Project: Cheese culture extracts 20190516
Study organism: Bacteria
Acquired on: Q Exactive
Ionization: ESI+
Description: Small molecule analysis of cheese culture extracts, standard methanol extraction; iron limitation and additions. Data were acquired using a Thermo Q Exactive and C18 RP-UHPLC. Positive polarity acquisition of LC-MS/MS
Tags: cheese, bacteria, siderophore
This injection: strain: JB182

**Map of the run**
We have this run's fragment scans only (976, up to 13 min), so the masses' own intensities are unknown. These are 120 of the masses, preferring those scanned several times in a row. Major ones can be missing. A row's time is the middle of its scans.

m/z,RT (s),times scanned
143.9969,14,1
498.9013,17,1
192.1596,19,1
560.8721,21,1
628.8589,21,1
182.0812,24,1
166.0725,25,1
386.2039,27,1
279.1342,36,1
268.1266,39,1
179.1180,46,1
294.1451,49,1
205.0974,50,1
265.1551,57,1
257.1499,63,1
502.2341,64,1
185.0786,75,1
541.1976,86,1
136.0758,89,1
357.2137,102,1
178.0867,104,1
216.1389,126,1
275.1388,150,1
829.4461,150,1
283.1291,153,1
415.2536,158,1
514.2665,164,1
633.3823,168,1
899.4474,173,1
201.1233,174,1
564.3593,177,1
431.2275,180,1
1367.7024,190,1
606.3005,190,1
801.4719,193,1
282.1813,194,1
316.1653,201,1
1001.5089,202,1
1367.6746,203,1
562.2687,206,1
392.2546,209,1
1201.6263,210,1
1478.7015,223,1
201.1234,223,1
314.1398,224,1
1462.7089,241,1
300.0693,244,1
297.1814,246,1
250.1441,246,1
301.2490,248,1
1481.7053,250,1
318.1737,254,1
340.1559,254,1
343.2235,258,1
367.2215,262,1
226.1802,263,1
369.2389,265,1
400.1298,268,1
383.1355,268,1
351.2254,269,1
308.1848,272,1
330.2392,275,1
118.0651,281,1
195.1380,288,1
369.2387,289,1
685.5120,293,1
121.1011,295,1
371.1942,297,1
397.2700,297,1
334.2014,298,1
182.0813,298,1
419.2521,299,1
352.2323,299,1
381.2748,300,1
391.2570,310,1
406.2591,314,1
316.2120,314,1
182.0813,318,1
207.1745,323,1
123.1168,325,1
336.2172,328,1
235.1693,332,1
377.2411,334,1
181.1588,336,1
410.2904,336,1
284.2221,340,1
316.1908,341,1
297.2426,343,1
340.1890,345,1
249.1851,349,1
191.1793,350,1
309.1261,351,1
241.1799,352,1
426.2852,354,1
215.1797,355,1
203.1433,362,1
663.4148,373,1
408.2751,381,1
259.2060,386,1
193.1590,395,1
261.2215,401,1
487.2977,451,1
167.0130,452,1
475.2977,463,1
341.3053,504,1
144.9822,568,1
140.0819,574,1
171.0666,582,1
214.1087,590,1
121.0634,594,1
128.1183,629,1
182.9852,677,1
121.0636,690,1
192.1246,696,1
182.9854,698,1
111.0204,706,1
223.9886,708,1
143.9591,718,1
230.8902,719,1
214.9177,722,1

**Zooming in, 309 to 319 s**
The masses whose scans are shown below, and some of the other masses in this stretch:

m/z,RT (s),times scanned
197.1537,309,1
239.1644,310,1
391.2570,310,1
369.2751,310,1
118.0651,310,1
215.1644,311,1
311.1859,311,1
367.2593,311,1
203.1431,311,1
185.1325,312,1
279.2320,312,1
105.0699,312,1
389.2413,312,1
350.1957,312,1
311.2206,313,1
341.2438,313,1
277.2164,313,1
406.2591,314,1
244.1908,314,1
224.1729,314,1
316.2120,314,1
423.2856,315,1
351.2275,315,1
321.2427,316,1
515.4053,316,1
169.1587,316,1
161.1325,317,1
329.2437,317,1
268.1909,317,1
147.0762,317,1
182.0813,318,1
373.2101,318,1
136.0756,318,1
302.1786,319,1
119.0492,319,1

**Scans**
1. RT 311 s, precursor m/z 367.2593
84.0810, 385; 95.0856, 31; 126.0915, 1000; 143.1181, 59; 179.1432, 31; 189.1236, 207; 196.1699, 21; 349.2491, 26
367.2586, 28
Likely formula C20H34N2O4 ([M+H]+, ion C20H35N2O4+). Confidence 0.94. Likely class: Carboxylic acids and derivatives.
Fragment ions:
- 84.0810 C5H10N+
- 126.0915 C7H12NO+
- 143.1181 C7H15N2O+
- 189.1236 C8H17N2O3+
- 367.2586 C20H35N2O4+ precursor

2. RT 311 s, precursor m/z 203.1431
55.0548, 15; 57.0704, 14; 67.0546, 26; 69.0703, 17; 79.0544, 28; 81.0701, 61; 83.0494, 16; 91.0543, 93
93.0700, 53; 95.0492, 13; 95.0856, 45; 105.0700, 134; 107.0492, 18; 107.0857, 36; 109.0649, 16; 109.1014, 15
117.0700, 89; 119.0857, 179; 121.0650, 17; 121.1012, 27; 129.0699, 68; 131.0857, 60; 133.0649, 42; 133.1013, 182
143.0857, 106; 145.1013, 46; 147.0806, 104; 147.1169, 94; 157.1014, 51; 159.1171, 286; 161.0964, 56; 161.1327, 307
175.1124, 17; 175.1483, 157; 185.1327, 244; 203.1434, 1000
Ion formula C14H19O+; adduct and structure open. Confidence 1.00.
Fragment ions:
- 55.0548 C4H7+
- 57.0704 C4H9+
- 67.0546 C5H7+
- 69.0703 C5H9+
- 79.0544 C6H7+
- 81.0701 C6H9+
- 83.0494 C5H7O+
- 91.0543 C7H7+
- 93.0700 C7H9+
- 95.0492 C6H7O+
- 95.0856 C7H11+
- 105.0700 C8H9+ (loss of C6H10O)
- 107.0492 C7H7O+ (loss of C7H12)
- 107.0857 C8H11+ (loss of C6H8O)
- 109.0649 C7H9O+ (loss of C7H10)
- 109.1014 C8H13+ (loss of C6H6O)
- 117.0700 C9H9+ (loss of C5H10O)
- 119.0857 C9H11+ (loss of C5H8O)
- 121.0650 C8H9O+ (loss of C6H10)
- 121.1012 C9H13+ (loss of C5H6O)
- 129.0699 C10H9+ (loss of C4H10O)
- 131.0857 C10H11+ (loss of C4H8O)
- 133.0649 C9H9O+ (loss of C5H10)
- 133.1013 C10H13+ (loss of C4H6O)
- 143.0857 C11H11+ (loss of C3H8O)
- 145.1013 C11H13+ (loss of C3H6O)
- 147.0806 C10H11O+ (loss of C4H8)
- 147.1169 C11H15+ (loss of C3H4O)
- 157.1014 C12H13+ (loss of C2H6O)
- 159.1171 C12H15+ (loss of C2H4O)
- 161.0964 C11H13O+ (loss of C3H6)
- 161.1327 C12H17+ (loss of C2H2O)
- 175.1124 C12H15O+ (loss of C2H4)
- 175.1483 C13H19+ (loss of CO)
- 185.1327 C14H17+ (loss of H2O)
- 203.1434 C14H19O+ precursor

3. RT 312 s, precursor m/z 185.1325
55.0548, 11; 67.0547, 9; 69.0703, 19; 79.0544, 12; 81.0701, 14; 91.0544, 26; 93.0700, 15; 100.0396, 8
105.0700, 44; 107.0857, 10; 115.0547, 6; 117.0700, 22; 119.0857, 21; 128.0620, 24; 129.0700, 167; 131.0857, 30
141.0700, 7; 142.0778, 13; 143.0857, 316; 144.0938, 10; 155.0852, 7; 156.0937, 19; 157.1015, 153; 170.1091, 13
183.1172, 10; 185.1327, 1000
Ion formula C14H17+; adduct and structure open. Confidence 1.00.
Fragment ions:
- 69.0703 C5H9+
- 81.0701 C6H9+
- 91.0544 C7H7+ (loss of C7H10)
- 93.0700 C7H9+ (loss of C7H8)
- 105.0700 C8H9+ (loss of C6H8)
- 117.0700 C9H9+ (loss of C5H8)
- 119.0857 C9H11+ (loss of C5H6)
- 129.0700 C10H9+ (loss of C4H8)
- 131.0857 C10H11+ (loss of C4H6)
- 143.0857 C11H11+ (loss of C3H6)
- 157.1015 C12H13+ (loss of C2H4)
- 185.1327 C14H17+ precursor

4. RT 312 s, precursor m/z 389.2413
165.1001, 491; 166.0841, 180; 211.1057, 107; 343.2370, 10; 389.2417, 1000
Elutes with scan 1, and the two masses fit one molecule, C20H34N2O4, as [M+H]+ there and [M+Na]+ here. That would make the ion C20H34N2NaO4+.
Fragment ions:
- 165.1001 C7H14N2NaO+
- 166.0841 C7H13NNaO2+
- 211.1057 C8H16N2NaO3+
- 389.2417 C20H34N2NaO4+ precursor

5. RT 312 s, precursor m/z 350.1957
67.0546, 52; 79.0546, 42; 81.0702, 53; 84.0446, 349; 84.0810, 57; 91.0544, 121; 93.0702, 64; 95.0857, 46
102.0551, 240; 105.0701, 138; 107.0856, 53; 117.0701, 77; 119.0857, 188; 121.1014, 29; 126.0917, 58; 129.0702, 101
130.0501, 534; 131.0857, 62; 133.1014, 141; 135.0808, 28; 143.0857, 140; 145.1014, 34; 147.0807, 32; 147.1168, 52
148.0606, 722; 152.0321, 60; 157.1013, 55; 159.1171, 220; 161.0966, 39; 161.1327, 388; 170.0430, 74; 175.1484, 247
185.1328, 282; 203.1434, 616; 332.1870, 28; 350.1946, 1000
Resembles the [M+H]+ spectrum of FA 16:3 amide of glutamic acid (m/z 380.2431); the precursor differs by -C2H6. Likely C19H27NO5, observed as [M+H]+. The scaffold is a hypothesis.
Fragment ions:
- 67.0546 C5H7+
- 79.0546 C6H7+
- 81.0702 C6H9+
- 84.0446 C4H6NO+
- 91.0544 C7H7+
- 93.0702 C7H9+
- 95.0857 C7H11+
- 102.0551 C4H8NO2+
- 105.0701 C8H9+
- 107.0856 C8H11+
- 117.0701 C9H9+
- 119.0857 C9H11+
- 121.1014 C9H13+
- 129.0702 C10H9+
- 130.0501 C5H8NO3+
- 131.0857 C10H11+
- 133.1014 C10H13+
- 135.0808 C9H11O+
- 143.0857 C11H11+
- 145.1014 C11H13+
- 147.1168 C11H15+
- 148.0606 C5H10NO4+
- 157.1013 C12H13+
- 159.1171 C12H15+
- 161.1327 C12H17+
- 175.1484 C13H19+
- 185.1328 C14H17+
- 203.1434 C14H19O+
- 332.1870 C19H26NO4+ (loss of H2O)
- 350.1946 C19H28NO5+ precursor

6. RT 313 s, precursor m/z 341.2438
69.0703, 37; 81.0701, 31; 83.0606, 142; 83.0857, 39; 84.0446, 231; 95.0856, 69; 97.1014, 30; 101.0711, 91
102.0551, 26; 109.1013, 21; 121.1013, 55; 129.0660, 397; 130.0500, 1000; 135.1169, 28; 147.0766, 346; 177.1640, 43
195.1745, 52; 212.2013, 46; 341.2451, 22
Likely formula C18H32N2O4 ([M+H]+, ion C18H33N2O4+). Confidence 0.94. Likely class: Carboxylic acids and derivatives.
Fragment ions:
- 83.0606 C4H7N2+
- 84.0446 C4H6NO+
- 95.0856 C7H11+
- 101.0711 C4H9N2O+
- 121.1013 C9H13+
- 129.0660 C5H9N2O2+
- 130.0500 C5H8NO3+
- 147.0766 C5H11N2O3+
- 177.1640 C13H21+
- 195.1745 C13H23O+
- 212.2013 C13H26NO+
- 341.2451 C18H33N2O4+ precursor

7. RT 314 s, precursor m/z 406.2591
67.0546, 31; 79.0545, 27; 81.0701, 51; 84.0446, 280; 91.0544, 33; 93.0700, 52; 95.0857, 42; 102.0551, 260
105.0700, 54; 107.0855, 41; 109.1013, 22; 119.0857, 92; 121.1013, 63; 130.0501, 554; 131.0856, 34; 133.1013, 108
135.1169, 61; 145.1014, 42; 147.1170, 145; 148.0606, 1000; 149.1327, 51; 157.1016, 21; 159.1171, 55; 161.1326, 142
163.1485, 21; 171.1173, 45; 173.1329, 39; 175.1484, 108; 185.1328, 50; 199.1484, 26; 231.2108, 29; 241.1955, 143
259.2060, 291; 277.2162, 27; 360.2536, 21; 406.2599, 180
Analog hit: FA 16:3 amide of glutamic acid | [M+H]+ | delta +26.0157 | +C2H2. Ion C23H36NO5+, neutral C23H35NO5. Probably C2H2 more (two carbons and a double bond); the site is not known.
Fragment ions:
- 67.0546 C5H7+
- 79.0545 C6H7+
- 81.0701 C6H9+
- 84.0446 C4H6NO+
- 91.0544 C7H7+
- 93.0700 C7H9+
- 95.0857 C7H11+
- 102.0551 C4H8NO2+
- 105.0700 C8H9+
- 107.0855 C8H11+
- 109.1013 C8H13+
- 119.0857 C9H11+
- 121.1013 C9H13+
- 130.0501 C5H8NO3+
- 131.0856 C10H11+
- 133.1013 C10H13+
- 135.1169 C10H15+
- 145.1014 C11H13+
- 147.1170 C11H15+
- 148.0606 C5H10NO4+
- 149.1327 C11H17+
- 157.1016 C12H13+
- 159.1171 C12H15+
- 161.1326 C12H17+
- 171.1173 C13H15+
- 173.1329 C13H17+
- 175.1484 C13H19+
- 185.1328 C14H17+
- 199.1484 C15H19+
- 231.2108 C17H27+
- 241.1955 C18H25+
- 259.2060 C18H27O+
- 360.2536 C22H34NO3+ (loss of CH2O2)
- 406.2599 C23H36NO5+ precursor

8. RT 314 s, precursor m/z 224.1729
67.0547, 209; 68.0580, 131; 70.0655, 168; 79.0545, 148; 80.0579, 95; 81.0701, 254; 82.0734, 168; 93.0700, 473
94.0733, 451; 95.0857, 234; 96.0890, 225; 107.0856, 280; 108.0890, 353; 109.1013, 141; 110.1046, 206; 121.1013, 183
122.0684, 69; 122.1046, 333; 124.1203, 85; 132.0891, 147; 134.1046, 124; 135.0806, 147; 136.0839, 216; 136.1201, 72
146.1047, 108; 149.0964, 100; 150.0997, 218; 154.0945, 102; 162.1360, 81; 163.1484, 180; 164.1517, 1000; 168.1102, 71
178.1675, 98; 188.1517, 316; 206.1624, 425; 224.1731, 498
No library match. No confident formula. Mass differences fit H2O to 206.1624, 2 H2O to 188.1517, C2H4O2 to 164.1517. Fragments with one fitting formula: 70.0655 C4H8N+. Often a marker: 70.0655 (proline immonium); isomers are possible.

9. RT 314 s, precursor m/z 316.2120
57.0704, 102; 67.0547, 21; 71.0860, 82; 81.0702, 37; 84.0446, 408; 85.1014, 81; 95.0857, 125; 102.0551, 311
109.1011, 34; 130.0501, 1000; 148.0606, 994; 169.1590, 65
Level 2: Glu-C11:0 | C16H29NO5 | [M+H]+ | CCCCCCCCCCC(=O)NC(CCC(=O)O)C(=O)O Chain, branch and double-bond positions are not determined.
Fragment ions:
- 57.0704 C4H9+
- 67.0547 C5H7+
- 71.0860 C5H11+
- 81.0702 C6H9+
- 84.0446 C4H6NO+
- 85.1014 C6H13+
- 95.0857 C7H11+
- 102.0551 C4H8NO2+
- 109.1011 C8H13+
- 130.0501 C5H8NO3+
- 148.0606 C5H10NO4+
- 169.1590 C11H21O+

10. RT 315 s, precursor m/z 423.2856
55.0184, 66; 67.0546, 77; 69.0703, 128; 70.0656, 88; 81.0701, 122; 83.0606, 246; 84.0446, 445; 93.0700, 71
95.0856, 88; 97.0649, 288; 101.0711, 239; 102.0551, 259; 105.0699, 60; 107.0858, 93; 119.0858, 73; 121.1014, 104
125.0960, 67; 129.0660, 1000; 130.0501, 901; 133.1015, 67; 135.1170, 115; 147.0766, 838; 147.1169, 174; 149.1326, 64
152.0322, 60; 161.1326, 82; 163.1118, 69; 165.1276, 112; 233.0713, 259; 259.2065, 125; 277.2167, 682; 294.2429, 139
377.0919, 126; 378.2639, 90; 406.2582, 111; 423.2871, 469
Appears at about the same time as scan 7, and together they fit one molecule, C23H35NO5, as [M+H]+ there and [M+NH4]+ here. That would make the ion C23H39N2O5+.
Fragment ions:
- 67.0546 C5H7+
- 69.0703 C5H9+
- 81.0701 C6H9+
- 83.0606 C4H7N2+
- 84.0446 C4H6NO+
- 93.0700 C7H9+
- 95.0856 C7H11+
- 97.0649 C6H9O+
- 101.0711 C4H9N2O+
- 102.0551 C4H8NO2+
- 105.0699 C8H9+
- 107.0858 C8H11+
- 119.0858 C9H11+
- 121.1014 C9H13+
- 125.0960 C8H13O+
- 129.0660 C5H9N2O2+
- 130.0501 C5H8NO3+
- 133.1015 C10H13+
- 135.1170 C10H15+
- 147.0766 C5H11N2O3+
- 147.1169 C11H15+
- 149.1326 C11H17+
- 161.1326 C12H17+
- 163.1118 C11H15O+
- 259.2065 C18H27O+
- 277.2167 C18H29O2+
- 294.2429 C18H32NO2+
- 423.2871 C23H39N2O5+ precursor

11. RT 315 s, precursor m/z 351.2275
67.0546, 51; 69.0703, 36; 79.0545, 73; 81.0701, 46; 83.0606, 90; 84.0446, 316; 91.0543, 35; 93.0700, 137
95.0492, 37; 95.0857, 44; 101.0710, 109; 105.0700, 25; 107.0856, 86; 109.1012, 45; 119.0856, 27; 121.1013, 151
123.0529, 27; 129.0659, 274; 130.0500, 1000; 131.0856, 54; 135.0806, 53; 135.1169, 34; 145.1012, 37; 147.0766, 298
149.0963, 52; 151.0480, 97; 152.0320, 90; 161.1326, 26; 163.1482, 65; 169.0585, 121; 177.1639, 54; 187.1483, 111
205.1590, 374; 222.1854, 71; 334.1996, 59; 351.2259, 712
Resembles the [M+H-H2O]+ spectrum of 3-hydroxytetradecanoyl glutamine (CCCCCCCCCCCC(O)CC(=O)NC(CCC(N)=O)C(=O)O, m/z 355.2591); the precursor differs by -H4. That gives C19H31N2O4+. Treat the relationship as a lead only.
Fragment ions:
- 67.0546 C5H7+
- 69.0703 C5H9+
- 79.0545 C6H7+
- 81.0701 C6H9+
- 83.0606 C4H7N2+
- 84.0446 C4H6NO+
- 91.0543 C7H7+
- 93.0700 C7H9+
- 95.0857 C7H11+
- 101.0710 C4H9N2O+
- 105.0700 C8H9+
- 107.0856 C8H11+
- 109.1012 C8H13+
- 119.0856 C9H11+
- 121.1013 C9H13+
- 129.0659 C5H9N2O2+
- 130.0500 C5H8NO3+
- 131.0856 C10H11+
- 135.0806 C9H11O+
- 135.1169 C10H15+
- 145.1012 C11H13+
- 147.0766 C5H11N2O3+
- 187.1483 C14H19+
- 205.1590 C14H21O+
- 222.1854 C14H24NO+
- 351.2259 C19H31N2O4+ precursor

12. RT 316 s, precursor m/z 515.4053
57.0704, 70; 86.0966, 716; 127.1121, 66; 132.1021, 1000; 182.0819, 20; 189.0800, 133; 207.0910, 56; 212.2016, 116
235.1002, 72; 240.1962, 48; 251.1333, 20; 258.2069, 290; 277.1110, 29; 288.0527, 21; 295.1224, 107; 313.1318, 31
Ion formula C28H55N2O6+; adduct and structure open. Confidence 0.98. Likely class: Carboxylic acids and derivatives.
Fragment ions:
- 57.0704 C4H9+
- 86.0966 C5H12N+
- 127.1121 C8H15O+
- 132.1021 C6H14NO2+
- 212.2016 C13H26NO+
- 240.1962 C14H26NO2+
- 258.2069 C14H28NO3+

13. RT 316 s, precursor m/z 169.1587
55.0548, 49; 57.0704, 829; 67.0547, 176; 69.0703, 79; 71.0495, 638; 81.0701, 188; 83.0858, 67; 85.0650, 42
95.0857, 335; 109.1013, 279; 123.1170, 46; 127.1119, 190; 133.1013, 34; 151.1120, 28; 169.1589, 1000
Ion formula C11H21O+; adduct and structure open. Confidence 1.00.
Fragment ions:
- 55.0548 C4H7+
- 57.0704 C4H9+
- 67.0547 C5H7+
- 69.0703 C5H9+
- 71.0495 C4H7O+ (loss of C7H14)
- 81.0701 C6H9+ (loss of C5H12O)
- 83.0858 C6H11+ (loss of C5H10O)
- 85.0650 C5H9O+ (loss of C6H12)
- 95.0857 C7H11+ (loss of C4H10O)
- 109.1013 C8H13+ (loss of C3H8O)
- 123.1170 C9H15+ (loss of C2H6O)
- 127.1119 C8H15O+ (loss of C3H6)
- 169.1589 C11H21O+ precursor

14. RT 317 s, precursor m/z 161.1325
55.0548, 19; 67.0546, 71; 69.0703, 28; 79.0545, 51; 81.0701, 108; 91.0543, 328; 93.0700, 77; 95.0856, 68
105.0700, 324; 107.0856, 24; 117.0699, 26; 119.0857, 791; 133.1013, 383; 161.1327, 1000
Ion formula C12H17+; adduct and structure open. Confidence 0.99.
Fragment ions:
- 67.0546 C5H7+ (loss of C7H10)
- 79.0545 C6H7+ (loss of C6H10)
- 81.0701 C6H9+ (loss of C6H8)
- 91.0543 C7H7+ (loss of C5H10)
- 93.0700 C7H9+ (loss of C5H8)
- 95.0856 C7H11+ (loss of C5H6)
- 105.0700 C8H9+ (loss of C4H8)
- 119.0857 C9H11+ (loss of C3H6)
- 133.1013 C10H13+ (loss of C2H4)
- 161.1327 C12H17+ precursor

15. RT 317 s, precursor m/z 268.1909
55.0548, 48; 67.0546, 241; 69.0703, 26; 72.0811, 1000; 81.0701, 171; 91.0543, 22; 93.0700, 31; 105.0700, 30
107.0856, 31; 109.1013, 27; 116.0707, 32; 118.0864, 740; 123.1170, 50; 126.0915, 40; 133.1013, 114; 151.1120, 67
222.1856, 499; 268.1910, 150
Likely formula C15H25NO3 ([M+H]+, ion C15H26NO3+). Confidence 0.78. Likely class: Carboxylic acids and derivatives.
Fragment ions:
- 55.0548 C4H7+
- 67.0546 C5H7+
- 72.0811 C4H10N+
- 81.0701 C6H9+
- 118.0864 C5H12NO2+
- 123.1170 C9H15+
- 133.1013 C10H13+
- 151.1120 C10H15O+
- 222.1856 C14H24NO+ (loss of CH2O2)
- 268.1910 C15H26NO3+ precursor

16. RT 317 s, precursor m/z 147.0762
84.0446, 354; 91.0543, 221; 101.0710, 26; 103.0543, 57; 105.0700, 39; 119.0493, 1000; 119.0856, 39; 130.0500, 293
Ion formula C5H11N2O3+; adduct and structure open. Some main peaks are unassigned, so the spectrum may be mixed.

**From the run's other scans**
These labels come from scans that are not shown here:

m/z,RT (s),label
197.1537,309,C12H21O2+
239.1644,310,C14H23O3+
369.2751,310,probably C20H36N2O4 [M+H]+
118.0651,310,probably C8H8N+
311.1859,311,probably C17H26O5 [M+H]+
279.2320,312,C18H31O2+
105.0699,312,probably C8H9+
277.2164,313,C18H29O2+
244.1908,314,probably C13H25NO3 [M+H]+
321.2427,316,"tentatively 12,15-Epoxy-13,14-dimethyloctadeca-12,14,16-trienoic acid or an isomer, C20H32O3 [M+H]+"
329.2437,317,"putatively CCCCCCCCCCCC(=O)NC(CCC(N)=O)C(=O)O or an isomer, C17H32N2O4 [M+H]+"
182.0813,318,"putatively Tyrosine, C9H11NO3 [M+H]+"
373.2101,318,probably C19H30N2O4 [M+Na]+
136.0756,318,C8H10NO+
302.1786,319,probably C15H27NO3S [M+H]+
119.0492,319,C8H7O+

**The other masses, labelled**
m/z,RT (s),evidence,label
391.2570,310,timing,probably [M+Na]+ of the molecule that gives 369.2751 (C20H36N2O4)
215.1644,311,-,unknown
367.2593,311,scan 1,probably C20H34N2O4 [M+H]+
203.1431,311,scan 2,C14H19O+
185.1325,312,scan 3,C14H17+
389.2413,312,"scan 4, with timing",probably [M+Na]+ of the molecule that gives 367.2593 (C20H34N2O4)
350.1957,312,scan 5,probably C19H27NO5 [M+H]+
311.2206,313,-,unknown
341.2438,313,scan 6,probably C18H32N2O4 [M+H]+
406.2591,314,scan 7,probably C23H35NO5 [M+H]+
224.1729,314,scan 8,unknown
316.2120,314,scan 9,"putatively Glu-C11:0 or an isomer, C16H29NO5 [M+H]+"
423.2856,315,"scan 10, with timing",probably [M+NH4]+ of the molecule that gives 406.2591 (C23H35NO5)
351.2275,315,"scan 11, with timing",probably [M+H]+ of the molecule that gives 373.2101 (C19H30N2O4)
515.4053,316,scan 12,C28H55N2O6+
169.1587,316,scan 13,C11H21O+
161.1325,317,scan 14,C12H17+
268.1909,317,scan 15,probably C15H25NO3 [M+H]+
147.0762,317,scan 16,probably C5H11N2O3+ (the spectrum may be mixed)

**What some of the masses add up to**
- At 310 s, 2 masses probably come from one molecule, C20H36N2O4: 369.2751 [M+H]+ and 391.2570 [M+Na]+.
- At 311 s, 2 masses probably come from one molecule, C20H34N2O4: 367.2593 [M+H]+ and 389.2413 [M+Na]+.
- At 314 s, 2 masses probably come from one molecule, C23H35NO5: 406.2591 [M+H]+ and 423.2856 [M+NH4]+.
- At 318 s, 2 masses probably come from one molecule, C19H30N2O4: 373.2101 [M+Na]+ and 351.2275 [M+H]+.